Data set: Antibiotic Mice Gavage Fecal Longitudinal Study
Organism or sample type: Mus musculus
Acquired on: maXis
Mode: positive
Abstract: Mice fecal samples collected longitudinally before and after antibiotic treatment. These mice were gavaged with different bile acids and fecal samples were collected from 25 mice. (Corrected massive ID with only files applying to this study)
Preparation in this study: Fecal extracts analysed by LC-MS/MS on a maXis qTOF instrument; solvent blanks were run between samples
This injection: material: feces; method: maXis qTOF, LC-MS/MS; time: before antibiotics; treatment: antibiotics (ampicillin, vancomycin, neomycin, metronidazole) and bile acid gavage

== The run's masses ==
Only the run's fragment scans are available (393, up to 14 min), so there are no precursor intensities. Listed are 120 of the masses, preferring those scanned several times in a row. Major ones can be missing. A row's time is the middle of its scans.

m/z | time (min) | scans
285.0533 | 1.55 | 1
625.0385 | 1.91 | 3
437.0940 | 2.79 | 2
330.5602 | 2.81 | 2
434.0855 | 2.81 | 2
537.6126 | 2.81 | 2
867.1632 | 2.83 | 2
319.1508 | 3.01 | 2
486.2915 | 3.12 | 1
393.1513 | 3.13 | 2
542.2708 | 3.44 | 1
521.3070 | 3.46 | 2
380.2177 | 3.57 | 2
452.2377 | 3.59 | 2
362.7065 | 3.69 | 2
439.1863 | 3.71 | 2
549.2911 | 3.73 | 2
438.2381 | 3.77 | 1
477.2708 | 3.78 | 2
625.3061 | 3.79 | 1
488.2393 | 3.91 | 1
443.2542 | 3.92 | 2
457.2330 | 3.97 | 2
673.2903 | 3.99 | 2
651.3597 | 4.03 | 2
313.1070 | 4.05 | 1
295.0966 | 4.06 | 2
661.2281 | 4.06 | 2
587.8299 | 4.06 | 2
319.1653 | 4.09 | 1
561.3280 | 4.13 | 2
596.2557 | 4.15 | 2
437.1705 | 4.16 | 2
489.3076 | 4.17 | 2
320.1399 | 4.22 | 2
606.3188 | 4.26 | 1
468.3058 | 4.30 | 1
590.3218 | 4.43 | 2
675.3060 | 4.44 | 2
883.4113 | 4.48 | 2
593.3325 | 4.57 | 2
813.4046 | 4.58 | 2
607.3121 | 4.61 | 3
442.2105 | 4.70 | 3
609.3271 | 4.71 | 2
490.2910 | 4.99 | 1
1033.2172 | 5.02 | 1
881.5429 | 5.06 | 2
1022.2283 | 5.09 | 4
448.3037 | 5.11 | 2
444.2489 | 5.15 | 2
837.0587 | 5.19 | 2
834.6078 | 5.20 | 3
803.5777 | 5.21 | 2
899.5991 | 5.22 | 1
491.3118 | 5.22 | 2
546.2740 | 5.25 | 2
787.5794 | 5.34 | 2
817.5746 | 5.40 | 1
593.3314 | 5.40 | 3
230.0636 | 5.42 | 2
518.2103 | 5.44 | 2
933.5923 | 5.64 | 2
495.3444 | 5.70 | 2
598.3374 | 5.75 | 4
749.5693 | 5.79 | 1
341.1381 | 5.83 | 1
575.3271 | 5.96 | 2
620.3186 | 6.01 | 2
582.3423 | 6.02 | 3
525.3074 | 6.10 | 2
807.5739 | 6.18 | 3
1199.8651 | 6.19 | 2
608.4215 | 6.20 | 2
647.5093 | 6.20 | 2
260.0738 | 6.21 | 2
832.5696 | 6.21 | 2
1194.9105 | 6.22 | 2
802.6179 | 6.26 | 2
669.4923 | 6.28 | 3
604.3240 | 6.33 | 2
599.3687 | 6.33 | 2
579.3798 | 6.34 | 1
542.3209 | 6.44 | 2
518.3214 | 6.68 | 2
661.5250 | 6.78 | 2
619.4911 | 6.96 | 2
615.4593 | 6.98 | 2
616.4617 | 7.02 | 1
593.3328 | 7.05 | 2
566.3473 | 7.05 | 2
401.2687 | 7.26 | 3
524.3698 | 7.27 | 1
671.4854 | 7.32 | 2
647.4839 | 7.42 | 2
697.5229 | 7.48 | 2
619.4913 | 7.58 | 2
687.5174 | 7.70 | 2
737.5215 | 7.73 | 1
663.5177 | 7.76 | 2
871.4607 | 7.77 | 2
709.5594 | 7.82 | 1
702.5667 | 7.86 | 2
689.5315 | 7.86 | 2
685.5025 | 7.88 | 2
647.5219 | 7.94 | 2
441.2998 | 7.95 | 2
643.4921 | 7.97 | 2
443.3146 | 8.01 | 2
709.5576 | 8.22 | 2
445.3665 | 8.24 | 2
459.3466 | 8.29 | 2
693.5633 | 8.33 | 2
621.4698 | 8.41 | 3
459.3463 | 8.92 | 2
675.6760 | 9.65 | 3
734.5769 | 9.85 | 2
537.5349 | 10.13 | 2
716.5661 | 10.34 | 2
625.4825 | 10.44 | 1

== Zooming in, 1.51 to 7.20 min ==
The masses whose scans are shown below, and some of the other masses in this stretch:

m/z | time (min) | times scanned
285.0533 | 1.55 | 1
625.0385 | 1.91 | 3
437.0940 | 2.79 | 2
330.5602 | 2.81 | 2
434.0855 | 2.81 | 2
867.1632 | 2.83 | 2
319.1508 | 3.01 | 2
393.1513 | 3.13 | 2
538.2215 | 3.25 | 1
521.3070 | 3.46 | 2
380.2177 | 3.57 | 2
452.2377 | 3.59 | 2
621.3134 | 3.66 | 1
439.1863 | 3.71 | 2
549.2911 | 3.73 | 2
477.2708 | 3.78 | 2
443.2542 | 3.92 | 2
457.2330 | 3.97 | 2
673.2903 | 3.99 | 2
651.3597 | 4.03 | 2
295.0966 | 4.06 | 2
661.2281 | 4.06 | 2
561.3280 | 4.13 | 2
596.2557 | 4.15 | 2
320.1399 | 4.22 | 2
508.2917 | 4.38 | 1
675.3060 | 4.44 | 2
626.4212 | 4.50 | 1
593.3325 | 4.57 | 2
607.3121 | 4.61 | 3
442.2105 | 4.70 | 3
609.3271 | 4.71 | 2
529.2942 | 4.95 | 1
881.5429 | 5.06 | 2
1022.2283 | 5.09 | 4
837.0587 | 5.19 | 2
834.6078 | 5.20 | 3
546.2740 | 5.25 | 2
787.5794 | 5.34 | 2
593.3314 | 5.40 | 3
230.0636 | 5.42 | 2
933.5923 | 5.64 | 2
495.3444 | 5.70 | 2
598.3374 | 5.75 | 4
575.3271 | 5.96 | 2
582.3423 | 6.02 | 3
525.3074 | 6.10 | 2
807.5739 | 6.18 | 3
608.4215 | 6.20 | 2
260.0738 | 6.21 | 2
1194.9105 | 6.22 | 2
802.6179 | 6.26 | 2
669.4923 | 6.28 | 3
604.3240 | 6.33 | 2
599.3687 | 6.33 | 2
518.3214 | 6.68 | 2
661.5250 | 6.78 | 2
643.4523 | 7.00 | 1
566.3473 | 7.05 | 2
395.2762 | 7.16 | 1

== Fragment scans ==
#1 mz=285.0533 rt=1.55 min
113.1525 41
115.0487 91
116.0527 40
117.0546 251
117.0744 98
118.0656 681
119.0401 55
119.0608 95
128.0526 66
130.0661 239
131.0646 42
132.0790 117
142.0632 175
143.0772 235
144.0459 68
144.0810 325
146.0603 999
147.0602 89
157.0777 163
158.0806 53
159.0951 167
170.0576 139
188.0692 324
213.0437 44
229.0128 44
Tentatively 3-(1H-indol-3-yl)-2-(sulfoamino)propanoic acid, O=C(O)C(Cc1c[nH]c2ccccc12)NS(=O)(=O)O (C11H12N2O5S, [M+H]+).
Peak assignments:
m/z 188.0692 C11H10NO2+ (loss of H3NO3S)
m/z 170.0576 C8H10O4+•
m/z 146.0603 C9H8NO+
m/z 144.0810 C10H10N+
m/z 128.0526 C6H10NS+
m/z 119.0608 C7H7N2+
m/z 118.0656 C8H8N+
m/z 117.0546 C5H9O3+
Structure candidates for C11H12N2O5S [M+H]+, most likely first:
3-(1H-indol-3-yl)-2-(sulfoamino)propanoic acid, O=C(O)C(Cc1c[nH]c2ccccc12)NS(=O)(=O)O, p=67%
sulfo (2S)-2-amino-3-(1H-indol-3-yl)propanoate, NC(Cc1c[nH]c2ccccc12)C(=O)OS(=O)(=O)O, p=4%
sulfino 2-amino-3-(1H-indol-3-yl)propaneperoxoate, NC(Cc1c[nH]c2ccccc12)C(=O)OOS(=O)O, p=3%
something else, p=26%

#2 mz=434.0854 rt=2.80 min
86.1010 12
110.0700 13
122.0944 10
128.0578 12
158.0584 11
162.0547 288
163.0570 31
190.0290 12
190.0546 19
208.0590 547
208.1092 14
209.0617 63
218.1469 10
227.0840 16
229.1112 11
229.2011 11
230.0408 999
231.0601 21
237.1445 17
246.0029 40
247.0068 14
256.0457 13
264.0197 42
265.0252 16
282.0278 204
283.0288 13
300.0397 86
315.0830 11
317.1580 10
Formula candidates: C15H20N3O10S+ 0.39.

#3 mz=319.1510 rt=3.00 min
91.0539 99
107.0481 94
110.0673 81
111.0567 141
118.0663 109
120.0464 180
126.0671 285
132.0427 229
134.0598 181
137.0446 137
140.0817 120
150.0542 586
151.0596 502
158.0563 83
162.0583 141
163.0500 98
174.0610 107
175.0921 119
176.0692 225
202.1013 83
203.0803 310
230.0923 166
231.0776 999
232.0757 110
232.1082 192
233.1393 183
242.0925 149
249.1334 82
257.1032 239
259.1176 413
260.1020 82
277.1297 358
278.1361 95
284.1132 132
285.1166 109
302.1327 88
C14H19N6O3+; most likely C14H18N6O3 as [M+H]+. No structure assigned.
Peak assignments:
m/z 284.1132 C14H14N5O2+ (loss of H2O + NH3)
m/z 277.1297 C13H17N4O3+ (loss of CH2N2)
m/z 260.1020 C13H14N3O3+ (loss of CH5N3)
m/z 259.1176 C13H15N4O2+ (loss of CH4N2O)
m/z 257.1032 C13H13N4O2+ (loss of CH6N2O)
m/z 249.1334 C12H17N4O2+ (loss of C2H2N2O)
m/z 242.0925 C13H12N3O2+ (loss of CH7N3O)
m/z 233.1393 C12H17N4O+ (loss of C2H2N2O2)
m/z 232.1082 C12H14N3O2+ (loss of C2H5N3O)
m/z 231.0776 C12H11N2O3+ (loss of C2H8N4)
m/z 230.0923 C12H12N3O2+ (loss of C2H7N3O)
m/z 203.0803 C11H11N2O2+
m/z 163.0500 C8H7N2O2+
m/z 158.0563 C5H8N3O3+
m/z 150.0542 C8H8NO2+
m/z 140.0817 C6H10N3O+
m/z 137.0446 C5H5N4O+
m/z 134.0598 C8H8NO+
m/z 132.0427 C6H4N4+•
m/z 107.0481 C7H7O+
m/z 91.0539 C7H7+

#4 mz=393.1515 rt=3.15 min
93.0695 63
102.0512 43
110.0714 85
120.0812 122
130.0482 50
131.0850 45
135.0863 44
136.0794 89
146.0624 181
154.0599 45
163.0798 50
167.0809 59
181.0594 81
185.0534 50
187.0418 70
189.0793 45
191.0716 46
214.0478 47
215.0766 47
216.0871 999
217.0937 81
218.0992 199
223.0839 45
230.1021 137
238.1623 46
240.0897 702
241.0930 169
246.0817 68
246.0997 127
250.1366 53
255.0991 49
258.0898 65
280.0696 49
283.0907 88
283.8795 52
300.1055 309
Tentatively COC(=O)NC(C(=O)OC)C(O)Cc1c(C)nc2n(C)c3nc[nH]c3c(=O)n12 (C16H20N6O6, [M+H]+).
Peak assignments:
m/z 300.1055 C11H16N4O6+•
m/z 255.0991 C12H11N6O+
m/z 246.0817 C7H12N5O5+
m/z 240.0897 C14H12N2O2+•
m/z 217.0937 C7H13N4O4+
m/z 215.0766 C7H11N4O4+
m/z 167.0809 C8H11N2O2+
m/z 131.0850 C10H11+
m/z 120.0812 C8H10N+
m/z 110.0714 C5H8N3+
m/z 93.0695 C7H9+
Structure candidates for C16H20N6O6 [M+H]+, most likely first:
COC(=O)NC(C(=O)OC)C(O)Cc1c(C)nc2n(C)c3nc[nH]c3c(=O)n12, p=67%
something else, p=33%

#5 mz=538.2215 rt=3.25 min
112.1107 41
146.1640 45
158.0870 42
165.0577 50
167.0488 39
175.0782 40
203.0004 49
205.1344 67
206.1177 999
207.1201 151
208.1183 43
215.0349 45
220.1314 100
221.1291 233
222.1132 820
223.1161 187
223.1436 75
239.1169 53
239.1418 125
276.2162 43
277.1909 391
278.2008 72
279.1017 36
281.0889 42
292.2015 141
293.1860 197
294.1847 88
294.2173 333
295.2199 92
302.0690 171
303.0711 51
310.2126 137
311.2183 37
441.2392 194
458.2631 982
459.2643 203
C25H36N3O8S+; most likely C25H35N3O8S as [M+H]+. No structure assigned.
Peak assignments:
m/z 458.2631 C25H36N3O5+ (loss of SO3)
m/z 441.2392 C25H33N2O5+ (loss of H3NO3S)
m/z 310.2126 C16H28N3O3+
m/z 302.0690 C12H16NO6S+
m/z 294.2173 C16H28N3O2+
m/z 293.1860 C16H25N2O3+
m/z 292.2015 C16H26N3O2+
m/z 277.1909 C16H25N2O2+
m/z 276.2162 C14H30NO4+
m/z 239.1169 C15H15N2O+
m/z 223.1436 C12H19N2O2+
m/z 222.1132 C12H16NO3+
m/z 221.1291 C12H17N2O2+
m/z 215.0349 C12H7O4+
m/z 208.1183 C8H18NO5+
m/z 206.1177 C12H16NO2+
m/z 205.1344 C12H17N2O+
m/z 203.0004 C7H7O5S+
m/z 165.0577 C6H13O3S+
m/z 146.1640 C7H20N3+

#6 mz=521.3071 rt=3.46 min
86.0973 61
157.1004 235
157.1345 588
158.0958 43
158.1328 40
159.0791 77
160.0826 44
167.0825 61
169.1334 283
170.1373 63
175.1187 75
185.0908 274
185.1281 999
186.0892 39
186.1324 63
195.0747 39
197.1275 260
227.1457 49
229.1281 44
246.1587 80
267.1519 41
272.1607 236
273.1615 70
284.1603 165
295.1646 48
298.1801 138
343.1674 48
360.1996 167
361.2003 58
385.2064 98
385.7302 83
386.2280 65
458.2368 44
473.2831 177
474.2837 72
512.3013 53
Small ions: 157.1004 C12H13+, 86.0973 C5H12N+.

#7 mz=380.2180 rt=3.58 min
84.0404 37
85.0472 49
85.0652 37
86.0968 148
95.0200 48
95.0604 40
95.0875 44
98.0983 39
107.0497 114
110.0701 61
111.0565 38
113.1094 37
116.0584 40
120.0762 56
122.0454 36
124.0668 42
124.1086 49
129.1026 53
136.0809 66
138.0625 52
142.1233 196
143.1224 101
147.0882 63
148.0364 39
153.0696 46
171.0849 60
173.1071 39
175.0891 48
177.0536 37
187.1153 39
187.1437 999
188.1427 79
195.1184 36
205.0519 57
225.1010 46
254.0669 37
Tentatively Thr-Ile-Phe, CCC(C)C(NC(=O)C(N)C(C)O)C(=O)NC(Cc1ccccc1)C(=O)O or a related isomer (C19H29N3O5, [M+H]+). Class: Polypeptides. A better scan would help confirm this.
Peak assignments:
m/z 188.1427 C13H18N+
m/z 187.1437 C9H19N2O2+
m/z 153.0696 C12H9+
m/z 142.1233 C8H16NO+
m/z 129.1026 C6H13N2O+
m/z 120.0762 C3H10N3O2+
m/z 110.0701 C5H8N3+
m/z 107.0497 C7H7O+
m/z 86.0968 C5H12N+
Structure candidates for C19H29N3O5 [M+H]+, most likely first:
Thr-Ile-Phe, CCC(C)C(NC(=O)C(N)C(C)O)C(=O)NC(Cc1ccccc1)C(=O)O, p=7%
Ile-Thr-Phe, CCC(C)C(N)C(=O)NC(C(=O)NC(Cc1ccccc1)C(=O)O)C(C)O, p=4%
Leu-Thr-Phe, CC(C)CC(N)C(=O)NC(C(=O)NC(Cc1ccccc1)C(=O)O)C(C)O, p=4%
Thr-Leu-Phe, CC(C)CC(NC(=O)C(N)C(C)O)C(=O)NC(Cc1ccccc1)C(=O)O, p=3%
something else, p=82%

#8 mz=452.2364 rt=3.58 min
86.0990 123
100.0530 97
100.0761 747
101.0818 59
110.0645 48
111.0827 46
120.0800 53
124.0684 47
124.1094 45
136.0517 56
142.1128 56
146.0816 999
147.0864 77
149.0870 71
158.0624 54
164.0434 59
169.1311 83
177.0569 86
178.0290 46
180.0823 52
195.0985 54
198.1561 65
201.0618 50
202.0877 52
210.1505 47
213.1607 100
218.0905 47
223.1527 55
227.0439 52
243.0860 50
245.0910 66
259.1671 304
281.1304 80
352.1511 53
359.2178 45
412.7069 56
C22H34N3O7+; most likely C22H33N3O7 as [M+H]+. No structure assigned. A better scan would help confirm this.
Peak assignments:
m/z 359.2178 C17H31N2O6+ (loss of C5H3NO)
m/z 259.1671 C15H21N3O+•
m/z 245.0910 C13H13N2O3+
m/z 243.0860 C11H15O6+
m/z 227.0439 C12H7N2O3+
m/z 223.1527 C10H23O5+
m/z 213.1607 C11H21N2O2+
m/z 195.0985 C6H15N2O5+
m/z 146.0816 C6H12NO3+
m/z 120.0800 C8H10N+
m/z 100.0761 C5H10NO+

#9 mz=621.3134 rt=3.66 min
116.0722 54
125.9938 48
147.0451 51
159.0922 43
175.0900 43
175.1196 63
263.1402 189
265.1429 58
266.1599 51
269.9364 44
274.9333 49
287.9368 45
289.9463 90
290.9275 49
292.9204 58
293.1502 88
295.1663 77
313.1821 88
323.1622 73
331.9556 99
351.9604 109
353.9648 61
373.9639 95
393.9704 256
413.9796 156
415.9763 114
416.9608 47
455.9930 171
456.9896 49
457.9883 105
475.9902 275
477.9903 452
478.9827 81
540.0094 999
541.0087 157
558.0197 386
Best ion formula, uncertain: C30H45N4O10+. This ion alone may not settle the call. Some main peaks are unassigned, so the spectrum may be mixed.

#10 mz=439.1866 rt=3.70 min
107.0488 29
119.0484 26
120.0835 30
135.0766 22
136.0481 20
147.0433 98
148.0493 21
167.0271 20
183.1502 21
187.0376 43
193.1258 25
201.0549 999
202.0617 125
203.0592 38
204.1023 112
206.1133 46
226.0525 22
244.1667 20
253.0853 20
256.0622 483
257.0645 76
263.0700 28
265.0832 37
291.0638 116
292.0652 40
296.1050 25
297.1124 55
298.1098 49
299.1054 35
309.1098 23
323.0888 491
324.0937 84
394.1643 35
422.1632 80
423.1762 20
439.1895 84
C24H27N2O6+; most likely C24H26N2O6 as [M+H]+. No structure assigned.
Peak assignments:
m/z 439.1895 precursor
m/z 297.1124 C18H17O4+
m/z 291.0638 C18H11O4+
m/z 204.1023 C12H14NO2+
m/z 202.0617 C12H10O3+•
m/z 201.0549 C12H9O3+
m/z 187.0376 C11H7O3+
m/z 147.0433 C9H7O2+

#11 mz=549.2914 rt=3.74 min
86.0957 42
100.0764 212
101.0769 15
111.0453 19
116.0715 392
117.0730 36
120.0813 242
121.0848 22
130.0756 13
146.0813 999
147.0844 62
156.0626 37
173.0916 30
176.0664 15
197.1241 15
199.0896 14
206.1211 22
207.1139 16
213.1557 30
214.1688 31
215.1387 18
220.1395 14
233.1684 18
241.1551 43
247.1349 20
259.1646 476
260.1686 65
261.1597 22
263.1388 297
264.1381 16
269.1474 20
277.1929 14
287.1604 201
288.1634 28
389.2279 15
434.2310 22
Best ion formula, uncertain: C27H41N4O8+.
Peak assignments:
m/z 287.1604 C13H23N2O5+
m/z 263.1388 C14H19N2O3+
m/z 259.1646 C12H23N2O4+
m/z 241.1551 C12H21N2O3+
m/z 146.0813 C6H12NO3+
m/z 120.0813 C8H10N+
m/z 116.0715 C5H10NO2+
m/z 100.0764 C5H10NO+
m/z 86.0957 C5H12N+

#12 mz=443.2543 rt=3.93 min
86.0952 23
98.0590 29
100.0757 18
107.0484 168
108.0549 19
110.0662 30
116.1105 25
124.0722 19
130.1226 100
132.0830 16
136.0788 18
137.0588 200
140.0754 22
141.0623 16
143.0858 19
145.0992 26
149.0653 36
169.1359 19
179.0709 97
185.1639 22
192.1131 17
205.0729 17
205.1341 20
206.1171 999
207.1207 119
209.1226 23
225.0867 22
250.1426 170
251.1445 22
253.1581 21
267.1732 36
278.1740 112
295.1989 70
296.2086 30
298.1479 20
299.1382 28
C25H35N2O5+; most likely C25H34N2O5 as [M+H]+. No structure assigned. A better scan would help confirm this.
Peak assignments:
m/z 278.1740 C16H24NO3+
m/z 250.1426 C14H20NO3+
m/z 206.1171 C12H16NO2+
m/z 179.0709 C10H11O3+
m/z 137.0588 C8H9O2+
m/z 130.1226 C7H16NO+
m/z 107.0484 C7H7O+
Structure candidates for C25H34N2O5 [M+H]+, most likely first:
O=C(CCc1ccc(O)cc1)NCCCN(CCCCO)C(=O)CCc1ccc(O)cc1 (in silico), p=13%
something else, p=87%

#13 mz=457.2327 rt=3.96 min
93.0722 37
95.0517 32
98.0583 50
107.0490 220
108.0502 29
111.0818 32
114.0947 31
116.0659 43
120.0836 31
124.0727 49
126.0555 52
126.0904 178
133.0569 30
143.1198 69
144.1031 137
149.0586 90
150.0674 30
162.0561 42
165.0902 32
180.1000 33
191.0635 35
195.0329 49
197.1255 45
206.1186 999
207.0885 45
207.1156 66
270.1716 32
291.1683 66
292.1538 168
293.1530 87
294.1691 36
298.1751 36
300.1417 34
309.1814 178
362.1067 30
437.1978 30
Best ion formula, uncertain: C25H33N2O6+.

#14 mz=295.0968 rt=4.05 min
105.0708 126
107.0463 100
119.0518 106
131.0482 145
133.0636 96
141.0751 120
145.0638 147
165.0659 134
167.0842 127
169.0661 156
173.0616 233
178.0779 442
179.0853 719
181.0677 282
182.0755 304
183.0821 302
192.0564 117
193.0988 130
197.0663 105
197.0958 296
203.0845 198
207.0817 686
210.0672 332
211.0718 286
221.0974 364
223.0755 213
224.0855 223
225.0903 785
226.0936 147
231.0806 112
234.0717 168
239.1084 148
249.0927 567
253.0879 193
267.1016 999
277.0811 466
Best ion formula, uncertain: C18H15O4+. This ion alone may not settle the call.

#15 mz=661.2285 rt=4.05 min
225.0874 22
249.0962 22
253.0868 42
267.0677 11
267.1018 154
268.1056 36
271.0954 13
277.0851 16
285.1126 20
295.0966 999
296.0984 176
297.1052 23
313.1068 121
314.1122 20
Best ion formula, uncertain: C36H37O12+.
Peak assignments:
m/z 313.1068 C18H17O5+
m/z 295.0966 C18H15O4+
m/z 267.1018 C17H15O3+
m/z 253.0868 C16H13O3+

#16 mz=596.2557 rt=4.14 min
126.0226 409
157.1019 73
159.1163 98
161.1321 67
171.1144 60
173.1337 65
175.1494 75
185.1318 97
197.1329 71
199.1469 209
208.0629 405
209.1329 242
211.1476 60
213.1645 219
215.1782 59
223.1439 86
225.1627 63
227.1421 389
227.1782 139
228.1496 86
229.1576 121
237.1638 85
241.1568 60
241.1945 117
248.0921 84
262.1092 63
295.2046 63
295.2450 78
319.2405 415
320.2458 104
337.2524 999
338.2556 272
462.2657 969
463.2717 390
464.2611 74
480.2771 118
Tentatively 3-Sulfocholyltaurine, CC(CCC(=O)NCCS(=O)(=O)O)C1CCC2C3C(O)CC4CC(OS(=O)(=O)O)CCC4(C)C3CC(O)C12C or a related isomer (C26H45NO10S2, [M+H]+). Class: Steroids and steroid derivatives.
Peak assignments:
m/z 480.2771 C22H42NO10+
m/z 337.2524 C24H33O+
m/z 319.2405 C24H31+
m/z 295.2450 C19H35S+
m/z 295.2046 C21H27O+
m/z 262.1092 C11H20NO4S+
m/z 248.0921 C13H14NO4+
m/z 241.1945 C18H25+
m/z 241.1568 C17H21O+
m/z 237.1638 C18H21+
m/z 229.1576 C16H21O+
m/z 227.1782 C17H23+
m/z 227.1421 C16H19O+
m/z 225.1627 C17H21+
m/z 215.1782 C16H23+
m/z 213.1645 C16H21+
m/z 211.1476 C16H19+
m/z 209.1329 C16H17+
m/z 208.0629 C7H14NO4S+
m/z 199.1469 C15H19+
m/z 197.1329 C15H17+
m/z 185.1318 C14H17+
m/z 161.1321 C12H17+
m/z 159.1163 C12H15+
m/z 157.1019 C12H13+
m/z 126.0226 C2H8NO3S+
Structure candidates for C26H45NO10S2 [M+H]+, most likely first:
3-Sulfocholyltaurine, CC(CCC(=O)NCCS(=O)(=O)O)C1CCC2C3C(O)CC4CC(OS(=O)(=O)O)CCC4(C)C3CC(O)C12C, p=40%
CC(CCC(=O)NCCS(=O)(=O)O)C1CCC2C3C(OS(=O)(=O)O)CC4CC(O)CCC4(C)C3CC(O)C12C, p=13%
CC(CCC(=O)NCCS(=O)(=O)O)C1CCC2C3C(OS(=O)(=O)O)C(O)C4CC(O)CCC4(C)C3CCC12C, p=6%
something else, p=41%

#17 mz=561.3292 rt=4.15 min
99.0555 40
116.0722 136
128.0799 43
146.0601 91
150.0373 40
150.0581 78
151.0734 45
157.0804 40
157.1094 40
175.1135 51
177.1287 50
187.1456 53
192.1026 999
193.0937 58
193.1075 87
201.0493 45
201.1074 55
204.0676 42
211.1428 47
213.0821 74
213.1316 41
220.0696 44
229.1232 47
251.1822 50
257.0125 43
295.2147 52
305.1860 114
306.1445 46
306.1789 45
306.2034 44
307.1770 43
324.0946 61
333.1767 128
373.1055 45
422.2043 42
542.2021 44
C29H45N4O7+; most likely C29H44N4O7 as [M+H]+. No structure assigned. A better scan would help confirm this.
Peak assignments:
m/z 333.1767 C13H25N4O6+
m/z 307.1770 C15H23N4O3+
m/z 306.1445 C15H20N3O4+
m/z 305.1860 C17H25N2O3+
m/z 295.2147 C20H27N2+
m/z 229.1232 C15H17O2+
m/z 213.0821 C4H13N4O6+
m/z 211.1428 C11H19N2O2+
m/z 201.0493 C7H9N2O5+
m/z 193.0937 C5H13N4O4+
m/z 192.1026 C11H14NO2+
m/z 146.0601 C9H8NO+

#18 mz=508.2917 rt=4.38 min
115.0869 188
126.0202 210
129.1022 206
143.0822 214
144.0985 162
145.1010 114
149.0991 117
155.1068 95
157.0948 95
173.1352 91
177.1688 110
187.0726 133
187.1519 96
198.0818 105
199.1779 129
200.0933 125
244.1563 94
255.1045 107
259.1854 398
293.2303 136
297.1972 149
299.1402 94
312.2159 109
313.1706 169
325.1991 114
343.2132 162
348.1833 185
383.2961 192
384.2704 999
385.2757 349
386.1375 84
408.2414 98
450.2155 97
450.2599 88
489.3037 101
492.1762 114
Small ions: 155.1068 C9H15O2+, 145.1010 C11H13+, 115.0869 C5H11N2O+.

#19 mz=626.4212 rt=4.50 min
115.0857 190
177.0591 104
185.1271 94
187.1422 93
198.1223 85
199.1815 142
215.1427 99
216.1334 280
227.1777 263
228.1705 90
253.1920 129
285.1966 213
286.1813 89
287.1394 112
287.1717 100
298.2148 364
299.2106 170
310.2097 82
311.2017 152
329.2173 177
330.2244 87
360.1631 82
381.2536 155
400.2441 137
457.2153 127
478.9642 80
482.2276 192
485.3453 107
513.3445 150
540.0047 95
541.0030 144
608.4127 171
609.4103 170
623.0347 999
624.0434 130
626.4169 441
Neutral losses: H2O to 608.4127. Small ions: 115.0857 C5H11N2O+.

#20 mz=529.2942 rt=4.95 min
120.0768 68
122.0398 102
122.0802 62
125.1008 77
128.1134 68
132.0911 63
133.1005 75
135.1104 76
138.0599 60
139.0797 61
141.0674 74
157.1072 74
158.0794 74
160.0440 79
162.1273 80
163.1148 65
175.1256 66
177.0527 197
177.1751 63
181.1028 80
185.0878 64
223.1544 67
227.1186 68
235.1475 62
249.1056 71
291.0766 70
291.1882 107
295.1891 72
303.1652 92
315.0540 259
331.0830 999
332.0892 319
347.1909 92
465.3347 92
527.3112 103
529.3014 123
Small ions: 162.1273 C11H16N+, 133.1005 C10H13+, 122.0802 C4H12NO3+.

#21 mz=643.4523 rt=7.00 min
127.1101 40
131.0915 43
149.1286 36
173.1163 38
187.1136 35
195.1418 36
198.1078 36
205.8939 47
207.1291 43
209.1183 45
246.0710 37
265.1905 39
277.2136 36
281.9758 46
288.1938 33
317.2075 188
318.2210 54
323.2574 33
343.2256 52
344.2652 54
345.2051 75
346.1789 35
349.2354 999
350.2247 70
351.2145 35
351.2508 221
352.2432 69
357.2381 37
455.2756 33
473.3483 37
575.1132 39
Formula candidates: C34H63N2O9+ 0.14.

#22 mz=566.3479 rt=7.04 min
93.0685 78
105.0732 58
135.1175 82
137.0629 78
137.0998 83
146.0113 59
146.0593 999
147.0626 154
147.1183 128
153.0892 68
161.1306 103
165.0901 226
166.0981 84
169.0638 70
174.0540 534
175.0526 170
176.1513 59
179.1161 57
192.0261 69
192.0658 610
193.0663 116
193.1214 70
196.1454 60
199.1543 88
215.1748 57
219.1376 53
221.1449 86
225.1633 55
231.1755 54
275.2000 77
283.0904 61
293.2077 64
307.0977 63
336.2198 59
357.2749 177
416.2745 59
Best ion formula, uncertain: C34H48NO6+.
Peak assignments:
m/z 307.0977 C19H15O4+
m/z 275.2000 C18H27O2+
m/z 225.1633 C17H21+
m/z 219.1376 C14H19O2+
m/z 193.1214 C12H17O2+
m/z 192.0658 C10H10NO3+
m/z 174.0540 C10H8NO2+
m/z 169.0638 C12H9O+
m/z 165.0901 C10H13O2+
m/z 146.0593 C9H8NO+
m/z 135.1175 C10H15+

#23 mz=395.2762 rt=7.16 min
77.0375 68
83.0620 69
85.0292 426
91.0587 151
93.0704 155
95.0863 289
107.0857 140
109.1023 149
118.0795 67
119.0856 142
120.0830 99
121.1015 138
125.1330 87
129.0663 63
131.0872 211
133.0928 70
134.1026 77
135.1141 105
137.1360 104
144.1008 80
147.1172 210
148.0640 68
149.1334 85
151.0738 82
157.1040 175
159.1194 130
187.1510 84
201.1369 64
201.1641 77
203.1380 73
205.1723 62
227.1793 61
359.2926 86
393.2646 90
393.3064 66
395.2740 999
Small ions: 147.1172 C11H15+, 125.1330 C9H17+, 121.1015 C9H13+, 119.0856 C9H11+, 107.0857 C8H11+, 95.0863 C7H11+, 93.0704 C7H9+, 85.0292 C4H5O2+.

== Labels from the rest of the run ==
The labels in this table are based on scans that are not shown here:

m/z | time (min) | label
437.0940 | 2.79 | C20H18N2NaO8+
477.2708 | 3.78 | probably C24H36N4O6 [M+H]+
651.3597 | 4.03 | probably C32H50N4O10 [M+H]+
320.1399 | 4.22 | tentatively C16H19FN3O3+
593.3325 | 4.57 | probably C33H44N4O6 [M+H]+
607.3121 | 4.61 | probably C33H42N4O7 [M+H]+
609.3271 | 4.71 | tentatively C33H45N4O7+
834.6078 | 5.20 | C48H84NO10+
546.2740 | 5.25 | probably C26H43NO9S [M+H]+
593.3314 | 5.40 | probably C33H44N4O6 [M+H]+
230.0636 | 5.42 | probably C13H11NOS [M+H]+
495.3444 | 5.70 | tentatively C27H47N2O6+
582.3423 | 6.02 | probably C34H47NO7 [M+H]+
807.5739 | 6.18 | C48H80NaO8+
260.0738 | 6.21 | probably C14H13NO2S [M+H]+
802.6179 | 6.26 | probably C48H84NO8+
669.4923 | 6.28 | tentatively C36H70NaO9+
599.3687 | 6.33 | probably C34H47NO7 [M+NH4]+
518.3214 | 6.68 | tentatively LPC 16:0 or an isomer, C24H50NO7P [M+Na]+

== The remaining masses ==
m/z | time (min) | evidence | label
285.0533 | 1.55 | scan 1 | tentatively 3-(1H-indol-3-yl)-2-(sulfoamino)propanoic acid, C11H12N2O5S [M+H]+
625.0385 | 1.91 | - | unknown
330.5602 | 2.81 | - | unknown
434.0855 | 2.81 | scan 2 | unknown
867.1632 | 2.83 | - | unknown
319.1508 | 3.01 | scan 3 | probably C14H18N6O3 [M+H]+
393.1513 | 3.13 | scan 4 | tentatively COC(=O)NC(C(=O)OC)C(O)Cc1c(C)nc2n(C)c3nc[nH]c3c(=O)n12, C16H20N6O6 [M+H]+
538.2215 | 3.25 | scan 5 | probably C25H35N3O8S [M+H]+
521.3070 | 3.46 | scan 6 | unknown
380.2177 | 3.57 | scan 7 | tentatively Thr-Ile-Phe or an isomer, C19H29N3O5 [M+H]+
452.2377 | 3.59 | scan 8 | probably C22H33N3O7 [M+H]+
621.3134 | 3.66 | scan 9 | tentatively C30H45N4O10+ (the spectrum may be mixed)
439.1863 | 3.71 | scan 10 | probably C24H26N2O6 [M+H]+
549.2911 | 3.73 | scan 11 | tentatively C27H41N4O8+
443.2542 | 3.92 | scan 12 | probably C25H34N2O5 [M+H]+
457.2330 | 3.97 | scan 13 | tentatively C25H33N2O6+
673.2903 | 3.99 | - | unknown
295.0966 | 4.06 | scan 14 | tentatively C18H15O4+
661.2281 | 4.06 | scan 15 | tentatively C36H37O12+
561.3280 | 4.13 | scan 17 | probably C29H44N4O7 [M+H]+
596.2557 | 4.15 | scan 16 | tentatively 3-Sulfocholyltaurine or an isomer, C26H45NO10S2 [M+H]+
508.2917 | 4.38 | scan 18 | unknown
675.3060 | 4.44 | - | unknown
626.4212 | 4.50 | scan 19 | unknown
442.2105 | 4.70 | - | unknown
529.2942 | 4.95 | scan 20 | unknown
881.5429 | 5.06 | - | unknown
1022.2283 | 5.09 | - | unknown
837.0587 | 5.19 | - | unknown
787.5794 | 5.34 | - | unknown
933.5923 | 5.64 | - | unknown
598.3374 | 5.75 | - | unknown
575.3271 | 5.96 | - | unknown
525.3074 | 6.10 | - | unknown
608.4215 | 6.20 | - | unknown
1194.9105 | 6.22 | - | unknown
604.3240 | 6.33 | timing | probably [M+Na]+ of the molecule that gives 599.3687 (C34H47NO7)
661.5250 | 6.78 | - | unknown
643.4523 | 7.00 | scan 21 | unknown
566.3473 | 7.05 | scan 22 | tentatively C34H48NO6+
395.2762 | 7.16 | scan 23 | unknown

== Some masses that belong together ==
- At 6.33 min, 2 masses probably come from one molecule, C34H47NO7: 599.3687 [M+NH4]+ and 604.3240 [M+Na]+.